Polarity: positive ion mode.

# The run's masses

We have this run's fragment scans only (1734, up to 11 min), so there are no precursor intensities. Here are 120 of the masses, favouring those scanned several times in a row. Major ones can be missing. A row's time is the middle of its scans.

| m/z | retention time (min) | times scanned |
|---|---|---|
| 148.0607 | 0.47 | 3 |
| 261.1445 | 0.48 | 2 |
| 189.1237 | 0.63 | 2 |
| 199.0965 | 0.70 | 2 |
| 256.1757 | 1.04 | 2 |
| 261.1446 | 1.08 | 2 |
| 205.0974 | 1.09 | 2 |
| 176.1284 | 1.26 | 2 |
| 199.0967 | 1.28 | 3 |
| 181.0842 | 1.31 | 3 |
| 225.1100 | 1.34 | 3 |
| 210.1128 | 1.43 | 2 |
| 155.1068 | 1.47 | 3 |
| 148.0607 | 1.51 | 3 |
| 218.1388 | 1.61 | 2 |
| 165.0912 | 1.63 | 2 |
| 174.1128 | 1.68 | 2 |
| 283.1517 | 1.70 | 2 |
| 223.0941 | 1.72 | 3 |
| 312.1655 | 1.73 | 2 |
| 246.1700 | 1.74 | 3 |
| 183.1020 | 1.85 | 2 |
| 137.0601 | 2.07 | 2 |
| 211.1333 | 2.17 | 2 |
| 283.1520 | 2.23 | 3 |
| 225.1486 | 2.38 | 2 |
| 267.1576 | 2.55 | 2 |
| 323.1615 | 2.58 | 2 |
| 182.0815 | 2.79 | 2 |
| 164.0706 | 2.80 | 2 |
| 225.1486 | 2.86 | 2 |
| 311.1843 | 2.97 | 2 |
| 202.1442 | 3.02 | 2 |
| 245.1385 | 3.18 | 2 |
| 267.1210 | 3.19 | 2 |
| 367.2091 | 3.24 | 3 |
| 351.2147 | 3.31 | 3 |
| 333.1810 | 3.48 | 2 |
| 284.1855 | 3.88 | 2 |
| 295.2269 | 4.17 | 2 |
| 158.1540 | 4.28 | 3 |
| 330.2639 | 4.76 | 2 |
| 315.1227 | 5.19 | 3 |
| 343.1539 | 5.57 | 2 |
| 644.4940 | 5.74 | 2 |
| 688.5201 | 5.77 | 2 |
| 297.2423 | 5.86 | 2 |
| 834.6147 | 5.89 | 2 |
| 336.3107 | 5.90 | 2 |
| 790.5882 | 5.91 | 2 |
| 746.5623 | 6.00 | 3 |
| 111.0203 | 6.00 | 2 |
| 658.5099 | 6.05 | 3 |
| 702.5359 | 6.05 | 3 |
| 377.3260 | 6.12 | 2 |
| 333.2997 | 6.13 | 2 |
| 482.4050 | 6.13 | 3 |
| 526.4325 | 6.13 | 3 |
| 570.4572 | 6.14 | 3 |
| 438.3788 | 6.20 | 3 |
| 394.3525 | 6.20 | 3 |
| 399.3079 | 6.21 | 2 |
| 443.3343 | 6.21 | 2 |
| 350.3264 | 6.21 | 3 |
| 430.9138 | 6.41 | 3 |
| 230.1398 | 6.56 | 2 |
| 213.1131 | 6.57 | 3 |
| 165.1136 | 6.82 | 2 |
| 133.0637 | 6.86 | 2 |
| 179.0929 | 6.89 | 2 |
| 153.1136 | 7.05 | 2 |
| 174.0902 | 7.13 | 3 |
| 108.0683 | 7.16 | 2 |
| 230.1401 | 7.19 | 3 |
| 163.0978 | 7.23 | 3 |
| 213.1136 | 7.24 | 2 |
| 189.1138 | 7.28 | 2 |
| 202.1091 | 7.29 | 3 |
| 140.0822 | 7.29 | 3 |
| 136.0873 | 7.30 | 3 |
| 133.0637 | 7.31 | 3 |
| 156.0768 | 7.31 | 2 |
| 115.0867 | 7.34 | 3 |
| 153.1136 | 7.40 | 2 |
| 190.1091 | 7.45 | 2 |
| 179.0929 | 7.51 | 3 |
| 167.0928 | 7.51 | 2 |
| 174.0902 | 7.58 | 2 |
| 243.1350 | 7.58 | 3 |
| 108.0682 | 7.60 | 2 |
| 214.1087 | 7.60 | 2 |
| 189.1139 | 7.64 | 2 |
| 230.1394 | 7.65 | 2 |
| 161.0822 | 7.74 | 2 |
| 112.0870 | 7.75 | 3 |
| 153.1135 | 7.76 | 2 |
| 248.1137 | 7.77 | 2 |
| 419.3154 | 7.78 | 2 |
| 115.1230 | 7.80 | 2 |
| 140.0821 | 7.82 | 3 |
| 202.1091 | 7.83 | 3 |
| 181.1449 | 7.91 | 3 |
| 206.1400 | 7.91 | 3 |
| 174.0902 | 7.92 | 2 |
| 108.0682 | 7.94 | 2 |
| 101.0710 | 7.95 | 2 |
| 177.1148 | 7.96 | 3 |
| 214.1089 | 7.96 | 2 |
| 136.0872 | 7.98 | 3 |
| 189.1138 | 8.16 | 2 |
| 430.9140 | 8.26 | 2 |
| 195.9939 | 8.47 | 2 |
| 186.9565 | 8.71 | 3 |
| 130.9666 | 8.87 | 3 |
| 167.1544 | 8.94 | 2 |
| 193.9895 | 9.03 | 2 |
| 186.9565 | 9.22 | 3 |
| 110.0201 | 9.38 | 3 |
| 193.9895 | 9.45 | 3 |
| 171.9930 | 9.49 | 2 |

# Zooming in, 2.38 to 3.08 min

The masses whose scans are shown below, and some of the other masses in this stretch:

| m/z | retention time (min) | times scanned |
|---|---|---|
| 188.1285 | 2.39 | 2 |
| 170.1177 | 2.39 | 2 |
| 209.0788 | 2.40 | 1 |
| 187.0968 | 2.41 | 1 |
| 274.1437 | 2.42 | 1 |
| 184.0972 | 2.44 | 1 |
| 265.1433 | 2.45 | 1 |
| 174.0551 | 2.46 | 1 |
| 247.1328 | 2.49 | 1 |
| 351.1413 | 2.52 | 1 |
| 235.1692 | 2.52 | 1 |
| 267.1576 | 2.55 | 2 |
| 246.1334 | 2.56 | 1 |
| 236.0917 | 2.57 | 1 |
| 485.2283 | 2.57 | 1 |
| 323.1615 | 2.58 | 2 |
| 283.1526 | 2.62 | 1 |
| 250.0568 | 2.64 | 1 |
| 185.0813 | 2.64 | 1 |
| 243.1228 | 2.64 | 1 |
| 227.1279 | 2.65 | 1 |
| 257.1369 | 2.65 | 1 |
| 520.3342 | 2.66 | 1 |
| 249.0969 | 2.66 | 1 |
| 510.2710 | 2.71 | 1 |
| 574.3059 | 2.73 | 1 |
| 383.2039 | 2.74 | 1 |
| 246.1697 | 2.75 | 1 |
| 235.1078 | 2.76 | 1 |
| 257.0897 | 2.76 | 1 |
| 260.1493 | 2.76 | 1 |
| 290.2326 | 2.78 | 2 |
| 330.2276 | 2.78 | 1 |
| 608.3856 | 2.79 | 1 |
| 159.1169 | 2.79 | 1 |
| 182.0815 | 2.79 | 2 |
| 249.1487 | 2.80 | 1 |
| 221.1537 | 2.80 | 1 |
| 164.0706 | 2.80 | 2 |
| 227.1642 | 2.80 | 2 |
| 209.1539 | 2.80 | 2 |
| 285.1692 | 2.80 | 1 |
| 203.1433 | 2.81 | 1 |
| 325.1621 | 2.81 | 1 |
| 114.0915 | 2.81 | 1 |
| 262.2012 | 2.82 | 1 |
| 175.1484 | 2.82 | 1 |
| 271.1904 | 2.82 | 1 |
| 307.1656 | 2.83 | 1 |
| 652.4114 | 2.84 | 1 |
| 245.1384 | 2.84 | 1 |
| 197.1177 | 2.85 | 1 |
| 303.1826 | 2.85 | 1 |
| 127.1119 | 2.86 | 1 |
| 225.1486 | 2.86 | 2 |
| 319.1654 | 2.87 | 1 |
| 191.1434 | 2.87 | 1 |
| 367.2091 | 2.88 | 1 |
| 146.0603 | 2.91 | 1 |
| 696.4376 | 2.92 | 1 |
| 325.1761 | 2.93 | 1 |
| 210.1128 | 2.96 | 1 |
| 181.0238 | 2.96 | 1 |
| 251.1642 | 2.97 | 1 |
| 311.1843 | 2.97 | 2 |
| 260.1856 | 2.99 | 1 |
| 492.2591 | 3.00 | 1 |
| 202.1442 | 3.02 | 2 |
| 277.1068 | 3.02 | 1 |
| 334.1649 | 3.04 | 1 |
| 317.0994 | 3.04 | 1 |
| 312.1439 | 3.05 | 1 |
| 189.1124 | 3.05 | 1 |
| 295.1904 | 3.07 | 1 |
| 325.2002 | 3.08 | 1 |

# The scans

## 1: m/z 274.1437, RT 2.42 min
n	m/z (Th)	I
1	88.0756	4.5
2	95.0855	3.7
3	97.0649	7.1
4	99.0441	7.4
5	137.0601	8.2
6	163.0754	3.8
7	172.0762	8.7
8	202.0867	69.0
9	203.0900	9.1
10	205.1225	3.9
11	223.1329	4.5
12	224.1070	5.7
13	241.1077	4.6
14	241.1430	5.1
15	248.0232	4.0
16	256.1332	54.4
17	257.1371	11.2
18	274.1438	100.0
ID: Ion formula C16H20NO3+; adduct and structure open. Estimated probability 0.99.
Candidates, with the chance of each: Edulinine, COc1c(CC(O)C(C)(C)O)c(=O)n(C)c2ccccc12 as [M+H-H2O]+, p=7%; Orijanone, COc1c(CC(=O)C(C)C)c(=O)n(C)c2ccccc12 as [M+H]+, p=5%; COc1c2c(nc3c(C)cccc13)OC(C(C)(C)O)C2 as [M+H]+ (in silico), p=3%; other, p=85%
Peak formulas, by exact mass: 88.0756 C4H10NO+ (loss of C12H10O2); 95.0855 C7H11+ (loss of C9H9NO3); 97.0649 C6H9O+ (loss of C10H11NO2); 99.0441 C5H7O2+ (loss of C11H13NO); 137.0601 C8H9O2+ (loss of C8H11NO); 163.0754 C10H11O2+ (loss of C6H9NO); 172.0762 C11H10NO+ (loss of C5H10O2); 202.0867 C12H12NO2+ (loss of C4H8O); 205.1225 C13H17O2+ (loss of C3H3NO); 224.1070 C15H14NO+; 256.1332 C16H18NO2+ (loss of H2O); 274.1438 C16H20NO3+ precursor

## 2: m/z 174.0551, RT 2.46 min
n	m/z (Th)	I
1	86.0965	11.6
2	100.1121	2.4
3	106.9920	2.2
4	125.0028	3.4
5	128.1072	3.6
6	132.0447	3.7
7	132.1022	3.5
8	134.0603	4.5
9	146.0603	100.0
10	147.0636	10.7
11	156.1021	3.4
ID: Ion formula C10H8NO2+; adduct and structure open. Estimated probability 0.99.
Candidates, with the chance of each: N-Phenylmaleimide, O=C1C=CC(=O)N1c1ccccc1 as [M+H]+, p=9%; (2-oxo-2,3-dihydro-1H-indol-3-yl)acetic acid, O=C(O)CC1C(O)=Nc2ccccc21 as [M+H-H2O]+, p=6%; other, p=85%
Peak formulas, by exact mass: 146.0603 C9H8NO+ (loss of CO)

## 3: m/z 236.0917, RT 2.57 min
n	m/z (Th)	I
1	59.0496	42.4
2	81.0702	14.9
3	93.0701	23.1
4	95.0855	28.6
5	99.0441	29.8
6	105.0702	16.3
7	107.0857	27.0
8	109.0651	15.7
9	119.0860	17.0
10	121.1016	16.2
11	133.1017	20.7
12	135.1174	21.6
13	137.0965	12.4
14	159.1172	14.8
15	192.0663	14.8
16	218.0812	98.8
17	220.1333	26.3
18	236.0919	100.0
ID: C12H14NO4+; most likely C12H13NO4 as [M+H]+. No structure assigned. Estimated probability 0.82.
Peak formulas, by exact mass: 59.0496 C3H7O+ (loss of C9H7NO3); 81.0702 C6H9+ (loss of C6H5NO4); 93.0701 C7H9+ (loss of C5H5NO4); 95.0855 C7H11+ (loss of C5H3NO4); 99.0441 C5H7O2+ (loss of C7H7NO2); 105.0702 C8H9+ (loss of C4H5NO4); 107.0857 C8H11+ (loss of C4H3NO4); 109.0651 C7H9O+ (loss of C5H5NO3); 119.0860 C9H11+ (loss of C3H3NO4); 121.1016 C9H13+ (loss of C3HNO4); 133.1017 C10H13+ (loss of C2HNO4); 137.0965 C9H13O+ (loss of C3HNO3); 192.0663 C10H10NO3+ (loss of C2H4O); 218.0812 C12H12NO3+ (loss of H2O); 236.0919 C12H14NO4+ precursor

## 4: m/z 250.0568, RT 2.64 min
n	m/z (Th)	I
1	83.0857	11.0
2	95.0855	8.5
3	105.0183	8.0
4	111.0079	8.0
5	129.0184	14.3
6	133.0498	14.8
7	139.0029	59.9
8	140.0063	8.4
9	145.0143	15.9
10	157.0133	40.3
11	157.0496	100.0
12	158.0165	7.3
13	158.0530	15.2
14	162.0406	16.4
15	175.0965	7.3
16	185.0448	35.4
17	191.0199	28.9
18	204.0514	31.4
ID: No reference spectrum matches. No confident formula. Neutral losses: CH2O2 to 204.0514. Fragments with one fitting formula: 157.0133 C6H5O5+, 133.0498 C5H9O4+, 129.0184 C5H5O4+, 111.0079 C5H3O3+, 105.0183 C3H5O4+.

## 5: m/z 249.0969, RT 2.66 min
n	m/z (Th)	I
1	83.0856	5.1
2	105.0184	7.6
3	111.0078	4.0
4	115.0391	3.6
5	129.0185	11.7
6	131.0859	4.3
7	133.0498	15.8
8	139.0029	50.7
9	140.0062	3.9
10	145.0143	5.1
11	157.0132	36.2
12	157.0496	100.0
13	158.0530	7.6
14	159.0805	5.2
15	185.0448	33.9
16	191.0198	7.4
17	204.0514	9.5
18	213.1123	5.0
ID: C10H17O7+; most likely C10H16O7 as [M+H]+. No structure assigned. Estimated probability 0.97. Class: Carboxylic acids and derivatives.
Peak formulas, by exact mass: 83.0856 C6H11+ (loss of C4H6O7); 105.0184 C3H5O4+ (loss of C7H12O3); 129.0185 C5H5O4+ (loss of C5H12O3); 133.0498 C5H9O4+ (loss of C5H8O3); 145.0143 C5H5O5+ (loss of C5H12O2); 157.0496 C7H9O4+ (loss of C3H8O3); 185.0448 C8H9O5+; 191.0198 C6H7O7+ (loss of C4H10)

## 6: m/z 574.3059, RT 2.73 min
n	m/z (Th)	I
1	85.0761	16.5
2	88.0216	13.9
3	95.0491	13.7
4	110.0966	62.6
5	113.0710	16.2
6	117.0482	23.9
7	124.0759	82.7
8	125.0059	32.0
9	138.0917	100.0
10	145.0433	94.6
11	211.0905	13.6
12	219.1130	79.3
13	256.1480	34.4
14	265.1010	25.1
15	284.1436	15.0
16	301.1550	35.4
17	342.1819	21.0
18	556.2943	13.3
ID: C29H44N5O5S+; most likely C29H43N5O5S as [M+H]+. No structure assigned. Estimated probability 0.80.
Peak formulas, by exact mass: 85.0761 C4H9N2+; 88.0216 C3H6NS+; 95.0491 C6H7O+; 110.0966 C7H12N+; 113.0710 C5H9N2O+; 117.0482 C4H9N2S+; 124.0759 C7H10NO+; 125.0059 C6H5OS+; 138.0917 C8H12NO+; 145.0433 C5H9N2OS+; 211.0905 C10H15N2OS+; 219.1130 C12H15N2O2+; 256.1480 C12H22N3OS+; 556.2943 C29H42N5O4S+ (loss of H2O)

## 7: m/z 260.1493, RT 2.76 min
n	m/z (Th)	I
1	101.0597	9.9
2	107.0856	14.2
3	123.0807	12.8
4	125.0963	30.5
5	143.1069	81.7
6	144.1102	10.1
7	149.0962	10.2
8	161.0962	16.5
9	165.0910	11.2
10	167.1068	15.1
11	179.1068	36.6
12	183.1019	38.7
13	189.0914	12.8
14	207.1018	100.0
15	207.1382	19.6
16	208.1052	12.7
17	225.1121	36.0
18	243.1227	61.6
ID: Ion formula C12H22NO5+; adduct and structure open. Estimated probability 1.00.
Peak formulas, by exact mass: 101.0597 C5H9O2+ (loss of C7H13NO3); 107.0856 C8H11+ (loss of C4H11NO5); 123.0807 C8H11O+ (loss of C4H11NO4); 125.0963 C8H13O+ (loss of C4H9NO4); 143.1069 C8H15O2+ (loss of C4H7NO3); 149.0962 C10H13O+; 161.0962 C11H13O+; 165.0910 C10H13O2+; 167.1068 C10H15O2+ (loss of C2H7NO3); 179.1068 C11H15O2+; 183.1019 C10H15O3+ (loss of C2H7NO2); 189.0914 C12H13O2+; 207.1018 C12H15O3+ (loss of 2 H2O + NH3); 225.1121 C12H17O4+ (loss of H2O + NH3); 243.1227 C12H19O5+ (loss of NH3)

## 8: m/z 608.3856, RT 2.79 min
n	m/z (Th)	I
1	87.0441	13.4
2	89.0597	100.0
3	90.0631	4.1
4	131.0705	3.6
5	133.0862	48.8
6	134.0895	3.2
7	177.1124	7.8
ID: Tentative: HO-PEG13-OH (C26H54O14, [M+NH4]+), OCCOCCOCCOCCOCCOCCOCCOCCOCCOCCOCCOCCOCCO, or a close isomer.
Peak formulas, by exact mass: 87.0441 C4H7O2+; 89.0597 C4H9O2+; 133.0862 C6H13O3+; 177.1124 C8H17O4+

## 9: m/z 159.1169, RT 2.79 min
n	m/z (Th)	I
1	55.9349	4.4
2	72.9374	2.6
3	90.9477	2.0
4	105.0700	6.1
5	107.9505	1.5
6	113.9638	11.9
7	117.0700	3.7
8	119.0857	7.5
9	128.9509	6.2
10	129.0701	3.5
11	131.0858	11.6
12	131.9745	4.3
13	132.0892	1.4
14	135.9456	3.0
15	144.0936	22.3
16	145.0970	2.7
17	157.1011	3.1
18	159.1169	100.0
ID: Ion formula C12H15+; adduct and structure open. May be an in-source fragment. Estimated probability 0.97.
Peak formulas, by exact mass: 105.0700 C8H9+ (loss of C4H6); 117.0700 C9H9+ (loss of C3H6); 119.0857 C9H11+ (loss of C3H4); 129.0701 C10H9+ (loss of C2H6); 131.0858 C10H11+ (loss of C2H4); 144.0936 C11H12+•; 159.1169 C12H15+ precursor

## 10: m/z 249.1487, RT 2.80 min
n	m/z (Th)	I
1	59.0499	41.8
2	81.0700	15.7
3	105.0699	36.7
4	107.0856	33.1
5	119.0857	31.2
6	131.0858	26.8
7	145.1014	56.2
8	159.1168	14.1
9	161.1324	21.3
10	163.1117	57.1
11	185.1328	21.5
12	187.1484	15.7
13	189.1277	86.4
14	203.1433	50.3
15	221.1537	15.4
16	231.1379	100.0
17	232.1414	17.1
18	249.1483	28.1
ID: Ion formula C15H21O3+; adduct and structure open. Estimated probability 1.00.
Peak formulas, by exact mass: 59.0499 C3H7O+ (loss of C12H14O2); 81.0700 C6H9+ (loss of C9H12O3); 105.0699 C8H9+ (loss of C7H12O3); 107.0856 C8H11+ (loss of C7H10O3); 119.0857 C9H11+ (loss of C6H10O3); 131.0858 C10H11+ (loss of C5H10O3); 145.1014 C11H13+ (loss of C4H8O3); 159.1168 C12H15+ (loss of C3H6O3); 161.1324 C12H17+ (loss of C3H4O3); 163.1117 C11H15O+ (loss of C4H6O2); 185.1328 C14H17+ (loss of CH2O2 + H2O); 187.1484 C14H19+ (loss of CH2O3); 189.1277 C13H17O+ (loss of C2H4O2); 203.1433 C14H19O+ (loss of CH2O2); 221.1537 C14H21O2+ (loss of CO); 231.1379 C15H19O2+ (loss of H2O); 249.1483 C15H21O3+ precursor

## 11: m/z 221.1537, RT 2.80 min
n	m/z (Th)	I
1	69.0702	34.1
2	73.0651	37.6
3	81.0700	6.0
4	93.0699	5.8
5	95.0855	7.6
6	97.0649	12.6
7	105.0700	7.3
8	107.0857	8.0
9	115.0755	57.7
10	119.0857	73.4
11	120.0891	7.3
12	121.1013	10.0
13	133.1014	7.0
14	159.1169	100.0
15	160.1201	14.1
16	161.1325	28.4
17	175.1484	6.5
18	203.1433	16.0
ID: Ion formula C14H21O2+; adduct and structure open. Estimated probability 1.00.
Peak formulas, by exact mass: 69.0702 C5H9+ (loss of C9H12O2); 73.0651 C4H9O+ (loss of C10H12O); 81.0700 C6H9+ (loss of C8H12O2); 93.0699 C7H9+ (loss of C7H12O2); 95.0855 C7H11+ (loss of C7H10O2); 97.0649 C6H9O+ (loss of C8H12O); 105.0700 C8H9+ (loss of C6H12O2); 107.0857 C8H11+ (loss of C6H10O2); 115.0755 C6H11O2+ (loss of C8H10); 119.0857 C9H11+ (loss of C5H10O2); 121.1013 C9H13+ (loss of C5H8O2); 133.1014 C10H13+ (loss of C4H8O2); 159.1169 C12H15+ (loss of C2H6O2); 161.1325 C12H17+ (loss of C2H4O2); 175.1484 C13H19+ (loss of CH2O2); 203.1433 C14H19O+ (loss of H2O)

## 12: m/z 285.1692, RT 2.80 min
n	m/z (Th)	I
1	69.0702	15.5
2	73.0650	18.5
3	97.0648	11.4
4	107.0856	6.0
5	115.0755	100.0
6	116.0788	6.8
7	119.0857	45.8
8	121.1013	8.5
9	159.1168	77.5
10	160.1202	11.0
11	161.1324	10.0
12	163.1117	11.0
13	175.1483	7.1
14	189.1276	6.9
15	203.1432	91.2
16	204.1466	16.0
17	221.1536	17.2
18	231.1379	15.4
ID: C15H25O5+; most likely C15H24O5 as [M+H]+. No structure assigned. Estimated probability 0.77.
Peak formulas, by exact mass: 69.0702 C5H9+; 73.0650 C4H9O+; 97.0648 C6H9O+ (loss of C9H16O4); 107.0856 C8H11+ (loss of C7H14O5); 115.0755 C6H11O2+ (loss of C9H14O3); 119.0857 C9H11+ (loss of C6H14O5); 121.1013 C9H13+ (loss of C6H12O5); 159.1168 C12H15+; 161.1324 C12H17+ (loss of C3H8O5); 163.1117 C11H15O+ (loss of C4H10O4); 175.1483 C13H19+ (loss of C2H6O5); 189.1276 C13H17O+; 203.1432 C14H19O+; 221.1536 C14H21O2+ (loss of CH2O2 + H2O); 231.1379 C15H19O2+ (loss of 3 H2O)

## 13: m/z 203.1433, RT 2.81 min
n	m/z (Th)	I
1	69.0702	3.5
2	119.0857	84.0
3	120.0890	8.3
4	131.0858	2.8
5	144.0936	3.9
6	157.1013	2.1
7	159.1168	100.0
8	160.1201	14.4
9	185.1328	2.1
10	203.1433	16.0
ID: Ion formula C14H19O+; adduct and structure open. Estimated probability 0.99.
Peak formulas, by exact mass: 119.0857 C9H11+ (loss of C5H8O); 159.1168 C12H15+ (loss of C2H4O); 203.1433 C14H19O+ precursor

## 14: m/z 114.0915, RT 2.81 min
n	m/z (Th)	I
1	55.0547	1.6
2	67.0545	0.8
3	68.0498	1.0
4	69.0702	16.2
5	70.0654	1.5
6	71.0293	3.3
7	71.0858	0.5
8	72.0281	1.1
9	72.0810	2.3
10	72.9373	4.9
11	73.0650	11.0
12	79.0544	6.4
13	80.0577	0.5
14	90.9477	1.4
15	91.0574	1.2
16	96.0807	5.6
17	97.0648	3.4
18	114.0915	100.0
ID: Ion formula C6H12NO+; adduct and structure open. Estimated probability 1.00.
Peak formulas, by exact mass: 55.0547 C4H7+ (loss of C2H5NO); 67.0545 C5H7+ (loss of CH5NO); 68.0498 C4H6N+ (loss of C2H6O); 69.0702 C5H9+ (loss of CH3NO); 70.0654 C4H8N+ (loss of C2H4O); 72.0810 C4H10N+ (loss of C2H2O); 73.0650 C4H9O+ (loss of C2H3N); 79.0544 C6H7+ (loss of H2O + NH3); 96.0807 C6H10N+ (loss of H2O); 97.0648 C6H9O+ (loss of NH3); 114.0915 C6H12NO+ precursor

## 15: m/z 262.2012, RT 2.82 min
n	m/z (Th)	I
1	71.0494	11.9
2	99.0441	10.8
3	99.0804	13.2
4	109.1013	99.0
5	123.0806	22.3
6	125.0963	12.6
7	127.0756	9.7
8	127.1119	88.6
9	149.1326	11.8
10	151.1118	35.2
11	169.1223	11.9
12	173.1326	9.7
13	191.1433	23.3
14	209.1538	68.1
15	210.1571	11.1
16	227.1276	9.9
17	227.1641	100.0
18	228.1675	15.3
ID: C13H28NO4+; most likely C13H24O4 as [M+NH4]+. No structure assigned. Estimated probability 0.99.
Candidates for C13H24O4 [M+NH4]+, with the chance of each: CC(=O)CCC(O)C1(C)CCC(C(C)(C)O)O1, p=11%; other, p=89%
Peak formulas, by exact mass: 71.0494 C4H7O+ (loss of C9H21NO3); 99.0441 C5H7O2+; 99.0804 C6H11O+ (loss of C7H17NO3); 109.1013 C8H13+; 123.0806 C8H11O+; 125.0963 C8H13O+; 127.0756 C7H11O2+; 127.1119 C8H15O+ (loss of C5H13NO3); 149.1326 C11H17+; 151.1118 C10H15O+; 169.1223 C10H17O2+; 173.1326 C13H17+; 191.1433 C13H19O+; 209.1538 C13H21O2+ (loss of 2 H2O + NH3); 227.1641 C13H23O3+ (loss of H2O + NH3)

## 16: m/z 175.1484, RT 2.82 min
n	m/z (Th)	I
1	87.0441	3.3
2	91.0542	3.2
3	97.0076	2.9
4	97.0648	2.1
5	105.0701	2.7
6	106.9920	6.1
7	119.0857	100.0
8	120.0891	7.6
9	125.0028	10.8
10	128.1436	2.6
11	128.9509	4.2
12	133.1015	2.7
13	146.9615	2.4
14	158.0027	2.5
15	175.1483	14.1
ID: Tentative composition C13H19+. Another ion of the same compound would help confirm this. Estimated probability 0.87.
Peak formulas, by exact mass: 119.0857 C9H11+ (loss of C4H8); 175.1483 C13H19+ precursor

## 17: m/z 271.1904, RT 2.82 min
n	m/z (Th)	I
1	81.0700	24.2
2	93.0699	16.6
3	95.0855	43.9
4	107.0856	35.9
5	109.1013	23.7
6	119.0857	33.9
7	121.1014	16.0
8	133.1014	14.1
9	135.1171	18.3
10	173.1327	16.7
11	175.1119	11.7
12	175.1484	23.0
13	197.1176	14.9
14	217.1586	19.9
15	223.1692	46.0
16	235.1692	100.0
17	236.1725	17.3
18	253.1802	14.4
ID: C15H27O4+; most likely C15H26O4 as [M+H]+. No structure assigned. Estimated probability 0.89.
Candidates for C15H26O4 [M+H]+, with the chance of each: CC1CCC2C(C)(C)CC(C)(CO)C2(O)C1C(=O)O, p=5%; CC1(CO)C(O)CCC2(C)C1CCCC21OCCO1, p=5%; other, p=90%
Peak formulas, by exact mass: 81.0700 C6H9+ (loss of C9H18O4); 93.0699 C7H9+ (loss of C8H18O4); 95.0855 C7H11+ (loss of C8H16O4); 107.0856 C8H11+ (loss of C7H16O4); 109.1013 C8H13+ (loss of C7H14O4); 119.0857 C9H11+; 121.1014 C9H13+ (loss of C6H14O4); 133.1014 C10H13+; 135.1171 C10H15+ (loss of C5H12O4); 173.1327 C13H17+; 175.1119 C12H15O+; 175.1484 C13H19+; 197.1176 C11H17O3+ (loss of C4H10O); 217.1586 C15H21O+ (loss of 3 H2O); 223.1692 C14H23O2+ (loss of CH4O2); 235.1692 C15H23O2+ (loss of 2 H2O); 253.1802 C15H25O3+ (loss of H2O)

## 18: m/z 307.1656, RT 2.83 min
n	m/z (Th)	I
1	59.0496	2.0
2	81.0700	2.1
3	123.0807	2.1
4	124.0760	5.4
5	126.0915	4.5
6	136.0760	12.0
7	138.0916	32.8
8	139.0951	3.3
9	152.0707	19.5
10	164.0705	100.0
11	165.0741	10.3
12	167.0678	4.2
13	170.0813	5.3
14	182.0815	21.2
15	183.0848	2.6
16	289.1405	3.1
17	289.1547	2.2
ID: Ion formula C16H23N2O4+; adduct and structure open. Estimated probability 0.99.
Peak formulas, by exact mass: 124.0760 C7H10NO+ (loss of C9H13NO3); 126.0915 C7H12NO+ (loss of C9H11NO3); 136.0760 C8H10NO+ (loss of C8H13NO3); 138.0916 C8H12NO+ (loss of C8H11NO3); 152.0707 C8H10NO2+ (loss of C8H13NO2); 164.0705 C9H10NO2+ (loss of C7H13NO2); 170.0813 C8H12NO3+ (loss of C8H11NO); 182.0815 C9H12NO3+ (loss of C7H11NO)

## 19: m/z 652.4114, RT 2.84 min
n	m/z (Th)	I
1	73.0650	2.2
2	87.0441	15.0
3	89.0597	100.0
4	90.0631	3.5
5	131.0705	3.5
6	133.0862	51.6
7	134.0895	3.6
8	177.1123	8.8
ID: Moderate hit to HO-PEG14-OH, O(CCOCCOCCOCCOCCOCCO)CCOCCOCCOCCOCCOCCOCCOCCO; C28H58O15 as [M+NH4]+. The formula is firmer than the structure.
Peak formulas, by exact mass: 73.0650 C4H9O+; 87.0441 C4H7O2+; 89.0597 C4H9O2+; 131.0705 C6H11O3+; 133.0862 C6H13O3+; 177.1123 C8H17O4+

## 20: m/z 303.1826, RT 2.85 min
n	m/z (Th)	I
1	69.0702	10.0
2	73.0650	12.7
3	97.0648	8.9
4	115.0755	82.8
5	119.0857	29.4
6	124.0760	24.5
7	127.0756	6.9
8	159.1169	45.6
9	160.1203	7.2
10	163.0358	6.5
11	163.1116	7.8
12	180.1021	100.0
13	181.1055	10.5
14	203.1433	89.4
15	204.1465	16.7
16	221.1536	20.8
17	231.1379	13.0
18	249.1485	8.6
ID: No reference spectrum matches. No confident formula. Fragments with one fitting formula: 159.1169 C12H15+, 127.0756 C7H11O2+, 124.0760 C7H10NO+, 119.0857 C9H11+, 115.0755 C6H11O2+, 97.0648 C6H9O+, 73.0650 C4H9O+, 69.0702 C5H9+.

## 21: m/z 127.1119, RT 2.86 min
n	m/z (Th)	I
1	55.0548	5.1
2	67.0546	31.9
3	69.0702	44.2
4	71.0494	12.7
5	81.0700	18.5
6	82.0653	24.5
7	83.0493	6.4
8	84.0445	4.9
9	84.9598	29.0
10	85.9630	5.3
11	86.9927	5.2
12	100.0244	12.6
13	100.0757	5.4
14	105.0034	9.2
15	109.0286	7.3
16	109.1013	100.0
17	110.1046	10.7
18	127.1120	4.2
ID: Ion formula C8H15O+; adduct and structure open. Estimated probability 1.00.
Candidates for C8H14O [M+H]+, with the chance of each: sulcatone, CC(=O)CCC=C(C)C, p=17%; 5-Octen-2-one, CCC=CCCC(C)=O, p=5%; 5-Methyl-5-hepten-2-one, CC=C(C)CCC(C)=O, p=5%; other, p=73%
Peak formulas, by exact mass: 55.0548 C4H7+ (loss of C4H8O); 67.0546 C5H7+ (loss of C3H8O); 69.0702 C5H9+ (loss of C3H6O); 71.0494 C4H7O+ (loss of C4H8); 81.0700 C6H9+ (loss of C2H6O); 83.0493 C5H7O+ (loss of C3H8); 109.1013 C8H13+ (loss of H2O); 127.1120 C8H15O+ precursor

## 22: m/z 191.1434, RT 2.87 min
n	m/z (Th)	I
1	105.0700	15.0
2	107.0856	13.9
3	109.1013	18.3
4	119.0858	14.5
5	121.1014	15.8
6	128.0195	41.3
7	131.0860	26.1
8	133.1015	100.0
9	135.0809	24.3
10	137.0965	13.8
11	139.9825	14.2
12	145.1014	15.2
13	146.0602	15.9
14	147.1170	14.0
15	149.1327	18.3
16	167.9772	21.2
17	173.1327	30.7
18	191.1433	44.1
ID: Ion formula C13H19O+; adduct and structure open. Estimated probability 1.00.
Peak formulas, by exact mass: 105.0700 C8H9+ (loss of C5H10O); 107.0856 C8H11+ (loss of C5H8O); 109.1013 C8H13+ (loss of C5H6O); 119.0858 C9H11+ (loss of C4H8O); 121.1014 C9H13+ (loss of C4H6O); 131.0860 C10H11+ (loss of C3H8O); 133.1015 C10H13+ (loss of C3H6O); 135.0809 C9H11O+ (loss of C4H8); 137.0965 C9H13O+ (loss of C4H6); 145.1014 C11H13+ (loss of C2H6O); 147.1170 C11H15+ (loss of C2H4O); 149.1327 C11H17+ (loss of C2H2O); 173.1327 C13H17+ (loss of H2O); 191.1433 C13H19O+ precursor

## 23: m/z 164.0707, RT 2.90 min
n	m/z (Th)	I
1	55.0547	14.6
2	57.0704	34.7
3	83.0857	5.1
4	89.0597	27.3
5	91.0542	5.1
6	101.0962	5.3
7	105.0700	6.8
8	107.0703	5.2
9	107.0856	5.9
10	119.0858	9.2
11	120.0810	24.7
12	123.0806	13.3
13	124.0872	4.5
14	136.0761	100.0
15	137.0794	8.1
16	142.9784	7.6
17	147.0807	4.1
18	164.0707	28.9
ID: Ion formula C9H10NO2+; adduct and structure open. Estimated probability 1.00.
Candidates for C9H11NO3 [M+H-H2O]+, with the chance of each: Tyrosine, NC(Cc1ccc(O)cc1)C(=O)O, p=15%; other, p=85%
Peak formulas, by exact mass: 55.0547 C4H7+ (loss of C5H3NO2); 91.0542 C7H7+ (loss of C2H3NO2); 105.0700 C8H9+ (loss of CHNO2); 120.0810 C8H10N+ (loss of CO2); 136.0761 C8H10NO+ (loss of CO); 164.0707 C9H10NO2+ precursor

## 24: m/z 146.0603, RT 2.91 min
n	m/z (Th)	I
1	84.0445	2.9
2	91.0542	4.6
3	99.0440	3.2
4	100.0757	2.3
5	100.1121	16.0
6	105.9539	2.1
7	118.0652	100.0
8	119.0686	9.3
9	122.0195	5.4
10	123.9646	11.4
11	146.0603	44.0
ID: Ion formula C9H8NO+; adduct and structure open. Estimated probability 1.00. Class: Indoles and derivatives.
Peak formulas, by exact mass: 91.0542 C7H7+ (loss of C2HNO); 118.0652 C8H8N+ (loss of CO); 146.0603 C9H8NO+ precursor

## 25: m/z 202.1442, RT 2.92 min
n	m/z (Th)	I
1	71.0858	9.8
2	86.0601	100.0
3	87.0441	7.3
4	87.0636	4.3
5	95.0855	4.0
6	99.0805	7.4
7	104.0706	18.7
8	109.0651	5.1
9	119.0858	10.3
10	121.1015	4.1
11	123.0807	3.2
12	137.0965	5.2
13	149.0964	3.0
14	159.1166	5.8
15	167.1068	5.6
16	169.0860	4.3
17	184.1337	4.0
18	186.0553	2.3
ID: Level 3: related to the [M+H]+ ion of GABA-C5:0, CCCCC(=O)NCCCC(=O)O, with +CH2 (+14.0157 Da). (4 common, 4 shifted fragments) That gives C10H19NO3 ([M+H]+). The formula is firmer than the structure.
Peak formulas, by exact mass: 71.0858 C5H11+ (loss of C5H9NO3); 86.0601 C4H8NO+ (loss of C6H12O2); 87.0441 C4H7O2+ (loss of C6H13NO); 99.0805 C6H11O+ (loss of C4H9NO2); 104.0706 C4H10NO2+ (loss of C6H10O); 167.1068 C10H15O2+ (loss of H2O + NH3); 184.1337 C10H18NO2+ (loss of H2O)

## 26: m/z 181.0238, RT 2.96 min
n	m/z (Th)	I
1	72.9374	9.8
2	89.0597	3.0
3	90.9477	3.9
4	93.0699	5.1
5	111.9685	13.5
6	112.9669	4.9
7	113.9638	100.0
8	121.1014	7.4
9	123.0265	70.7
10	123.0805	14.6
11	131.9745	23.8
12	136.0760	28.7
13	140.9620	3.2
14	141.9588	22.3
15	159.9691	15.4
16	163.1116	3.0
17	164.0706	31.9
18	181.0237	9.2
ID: Likely inorganic or metal-containing ion. Estimated probability 0.80.

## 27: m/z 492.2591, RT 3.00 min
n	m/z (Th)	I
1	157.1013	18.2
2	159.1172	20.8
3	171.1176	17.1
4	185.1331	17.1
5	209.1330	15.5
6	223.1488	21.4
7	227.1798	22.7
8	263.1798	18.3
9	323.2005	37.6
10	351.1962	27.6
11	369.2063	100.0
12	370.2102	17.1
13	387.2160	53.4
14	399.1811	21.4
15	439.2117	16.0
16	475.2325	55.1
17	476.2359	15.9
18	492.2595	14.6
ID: C26H38NO8+; most likely C26H34O8 as [M+NH4]+. No structure assigned. Estimated probability 0.95.
Peak formulas, by exact mass: 157.1013 C12H13+; 159.1172 C12H15+; 171.1176 C13H15+; 185.1331 C14H17+; 209.1330 C16H17+; 223.1488 C17H19+; 227.1798 C17H23+; 263.1798 C20H23+; 323.2005 C22H27O2+ (loss of C4H11NO6); 351.1962 C23H27O3+; 369.2063 C23H29O4+ (loss of C3H9NO4); 387.2160 C23H31O5+ (loss of C3H7NO3); 399.1811 C23H27O6+; 439.2117 C26H31O6+ (loss of 2 H2O + NH3); 475.2325 C26H35O8+ (loss of NH3); 492.2595 C26H38NO8+ precursor

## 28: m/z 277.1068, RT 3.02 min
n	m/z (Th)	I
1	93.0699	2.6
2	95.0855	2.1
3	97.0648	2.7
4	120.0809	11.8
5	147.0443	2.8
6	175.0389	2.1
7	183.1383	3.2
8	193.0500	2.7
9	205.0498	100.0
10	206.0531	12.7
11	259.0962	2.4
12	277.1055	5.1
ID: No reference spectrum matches. Formula candidates: C15H17O5+, score 0.88. Top candidate: [M+H]+ of C15H16O5.

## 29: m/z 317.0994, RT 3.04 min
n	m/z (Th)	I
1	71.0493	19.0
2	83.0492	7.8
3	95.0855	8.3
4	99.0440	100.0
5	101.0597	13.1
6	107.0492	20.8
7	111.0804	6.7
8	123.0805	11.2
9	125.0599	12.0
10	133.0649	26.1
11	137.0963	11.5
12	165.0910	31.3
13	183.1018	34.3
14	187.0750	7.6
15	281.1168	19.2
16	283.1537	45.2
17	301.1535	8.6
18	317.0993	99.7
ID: Ion formula C15H18NaO6+; adduct and structure open. Another ion of the same compound would help confirm this. Estimated probability 0.90.
Peak formulas, by exact mass: 71.0493 C4H7O+; 83.0492 C5H7O+; 95.0855 C7H11+; 99.0440 C5H7O2+; 101.0597 C5H9O2+; 107.0492 C7H7O+; 111.0804 C7H11O+; 123.0805 C8H11O+ (loss of C7H7NaO5); 125.0599 C7H9O2+ (loss of C8H9NaO4); 133.0649 C9H9O+ (loss of C6H9NaO5); 137.0963 C9H13O+ (loss of C6H5NaO5); 165.0910 C10H13O2+ (loss of C5H5NaO4); 183.1018 C10H15O3+ (loss of C5H3NaO3); 187.0750 C12H11O2+ (loss of C3H7NaO4); 317.0993 C15H18NaO6+ precursor

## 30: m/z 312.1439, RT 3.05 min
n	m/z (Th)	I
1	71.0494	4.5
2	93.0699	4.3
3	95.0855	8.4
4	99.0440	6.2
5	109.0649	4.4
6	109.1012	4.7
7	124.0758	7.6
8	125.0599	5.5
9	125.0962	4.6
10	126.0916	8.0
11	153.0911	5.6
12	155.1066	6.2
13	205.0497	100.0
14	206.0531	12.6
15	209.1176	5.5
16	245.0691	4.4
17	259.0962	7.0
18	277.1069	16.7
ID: Tentative composition C15H22NO6+. This scan alone may not settle the call. Some main peaks are unassigned, so the spectrum may be mixed.

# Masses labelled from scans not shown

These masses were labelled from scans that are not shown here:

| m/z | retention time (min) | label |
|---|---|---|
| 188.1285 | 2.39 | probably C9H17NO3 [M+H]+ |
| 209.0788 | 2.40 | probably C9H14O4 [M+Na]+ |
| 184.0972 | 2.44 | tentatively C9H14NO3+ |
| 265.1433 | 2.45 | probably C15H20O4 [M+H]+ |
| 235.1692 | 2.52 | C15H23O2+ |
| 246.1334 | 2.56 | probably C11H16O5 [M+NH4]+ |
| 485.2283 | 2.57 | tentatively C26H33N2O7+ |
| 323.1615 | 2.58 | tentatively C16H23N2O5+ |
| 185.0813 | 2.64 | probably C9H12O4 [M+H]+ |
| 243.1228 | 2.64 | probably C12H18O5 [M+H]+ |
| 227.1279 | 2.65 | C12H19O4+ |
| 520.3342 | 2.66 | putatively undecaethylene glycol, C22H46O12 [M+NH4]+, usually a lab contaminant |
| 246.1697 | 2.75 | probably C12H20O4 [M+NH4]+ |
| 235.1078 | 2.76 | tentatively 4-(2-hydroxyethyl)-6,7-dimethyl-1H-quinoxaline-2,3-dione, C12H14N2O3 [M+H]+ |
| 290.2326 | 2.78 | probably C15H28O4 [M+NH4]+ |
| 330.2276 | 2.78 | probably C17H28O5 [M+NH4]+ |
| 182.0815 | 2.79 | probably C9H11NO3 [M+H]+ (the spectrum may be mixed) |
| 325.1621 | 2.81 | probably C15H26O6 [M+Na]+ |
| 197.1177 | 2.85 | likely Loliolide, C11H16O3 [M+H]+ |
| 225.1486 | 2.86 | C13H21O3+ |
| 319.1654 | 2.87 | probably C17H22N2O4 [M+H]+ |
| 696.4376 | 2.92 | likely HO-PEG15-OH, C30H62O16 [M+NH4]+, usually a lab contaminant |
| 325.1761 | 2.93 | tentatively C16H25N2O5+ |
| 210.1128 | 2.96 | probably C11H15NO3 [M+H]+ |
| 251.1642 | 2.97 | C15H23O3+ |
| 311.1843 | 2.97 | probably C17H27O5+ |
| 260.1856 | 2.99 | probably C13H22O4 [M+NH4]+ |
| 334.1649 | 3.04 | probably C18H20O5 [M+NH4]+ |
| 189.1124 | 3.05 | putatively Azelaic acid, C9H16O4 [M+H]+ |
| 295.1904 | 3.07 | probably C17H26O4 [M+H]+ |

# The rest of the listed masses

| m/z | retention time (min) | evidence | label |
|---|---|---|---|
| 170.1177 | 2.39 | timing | probably [M+H-H2O]+ of the molecule that gives 188.1285 (C9H17NO3) |
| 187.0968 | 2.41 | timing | probably [M+H]+ of the molecule that gives 209.0788 (C9H14O4) |
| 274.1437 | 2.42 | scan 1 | C16H20NO3+ |
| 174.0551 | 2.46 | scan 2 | C10H8NO2+ |
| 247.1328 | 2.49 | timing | probably [M+H-H2O]+ of the molecule that gives 265.1433 (C15H20O4) |
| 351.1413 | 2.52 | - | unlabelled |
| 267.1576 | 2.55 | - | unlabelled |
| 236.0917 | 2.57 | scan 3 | probably C12H13NO4 [M+H]+ |
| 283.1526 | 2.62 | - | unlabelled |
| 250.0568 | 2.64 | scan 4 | unlabelled |
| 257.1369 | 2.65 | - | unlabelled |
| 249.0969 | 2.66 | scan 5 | probably C10H16O7 [M+H]+ |
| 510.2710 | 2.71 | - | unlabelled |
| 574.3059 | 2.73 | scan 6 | probably C29H43N5O5S [M+H]+ |
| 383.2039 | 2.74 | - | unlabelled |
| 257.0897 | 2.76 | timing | probably [M+Na]+ of the molecule that gives 235.1078 (C12H14N2O3) |
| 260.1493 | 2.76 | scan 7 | C12H22NO5+ |
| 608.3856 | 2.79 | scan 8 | tentatively HO-PEG13-OH or an isomer, C26H54O14 [M+NH4]+, usually a lab contaminant |
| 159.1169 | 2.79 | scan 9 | probably C12H15+ |
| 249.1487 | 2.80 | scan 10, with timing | probably [M+H-2H2O]+ of the molecule that gives 285.1692 (C15H24O5) |
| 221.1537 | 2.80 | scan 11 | C14H21O2+ |
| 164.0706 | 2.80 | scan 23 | C9H10NO2+ |
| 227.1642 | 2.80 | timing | probably [M+H-H2O]+ of the molecule that gives 262.2012 (C13H24O4) |
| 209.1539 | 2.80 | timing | probably [M+H-2H2O]+ of the molecule that gives 262.2012 (C13H24O4) |
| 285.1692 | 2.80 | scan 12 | probably C15H24O5 [M+H]+ |
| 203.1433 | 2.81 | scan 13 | C14H19O+ |
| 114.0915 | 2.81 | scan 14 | C6H12NO+ |
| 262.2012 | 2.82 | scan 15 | probably C13H24O4 [M+NH4]+ |
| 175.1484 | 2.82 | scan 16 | tentatively C13H19+ |
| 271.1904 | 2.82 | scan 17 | probably C15H26O4 [M+H]+ |
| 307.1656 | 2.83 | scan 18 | C16H23N2O4+ |
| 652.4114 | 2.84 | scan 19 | tentatively HO-PEG14-OH or an isomer, C28H58O15 [M+NH4]+, usually a lab contaminant |
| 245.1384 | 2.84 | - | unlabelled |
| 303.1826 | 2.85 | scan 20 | unlabelled |
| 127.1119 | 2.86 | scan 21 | C8H15O+ |
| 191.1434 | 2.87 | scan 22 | C13H19O+ |
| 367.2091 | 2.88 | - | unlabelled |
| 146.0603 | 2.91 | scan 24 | C9H8NO+ |
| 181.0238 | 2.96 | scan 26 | probably an inorganic or metal-containing ion |
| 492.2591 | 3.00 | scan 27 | probably C26H34O8 [M+NH4]+ |
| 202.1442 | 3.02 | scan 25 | probably C10H19NO3 [M+H]+ |
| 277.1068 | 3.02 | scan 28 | unlabelled |
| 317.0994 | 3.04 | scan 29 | probably C15H18NaO6+ |
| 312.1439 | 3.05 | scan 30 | tentatively C15H22NO6+ (the spectrum may be mixed) |
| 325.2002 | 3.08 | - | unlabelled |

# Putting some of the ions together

- At 2.39 min, 2 masses probably come from one molecule, C9H17NO3: 188.1285 [M+H]+ and 170.1177 [M+H-H2O]+.
- At 2.40 min, 2 masses probably come from one molecule, C9H14O4: 209.0788 [M+Na]+ and 187.0968 [M+H]+.
- At 2.45 min, 2 masses probably come from one molecule, C15H20O4: 265.1433 [M+H]+ and 247.1328 [M+H-H2O]+.
- At 2.76 min, 2 masses probably come from one molecule, tentatively 4-(2-hydroxyethyl)-6,7-dimethyl-1H-quinoxaline-2,3-dione (C12H14N2O3): 235.1078 [M+H]+ and 257.0897 [M+Na]+.
- At 2.80 min, 2 masses probably come from one molecule, C15H24O5: 285.1692 [M+H]+ and 249.1487 [M+H-2H2O]+.
- At 2.82 min, 3 masses probably come from one molecule, C13H24O4: 262.2012 [M+NH4]+, 227.1642 [M+H-H2O]+ and 209.1539 [M+H-2H2O]+.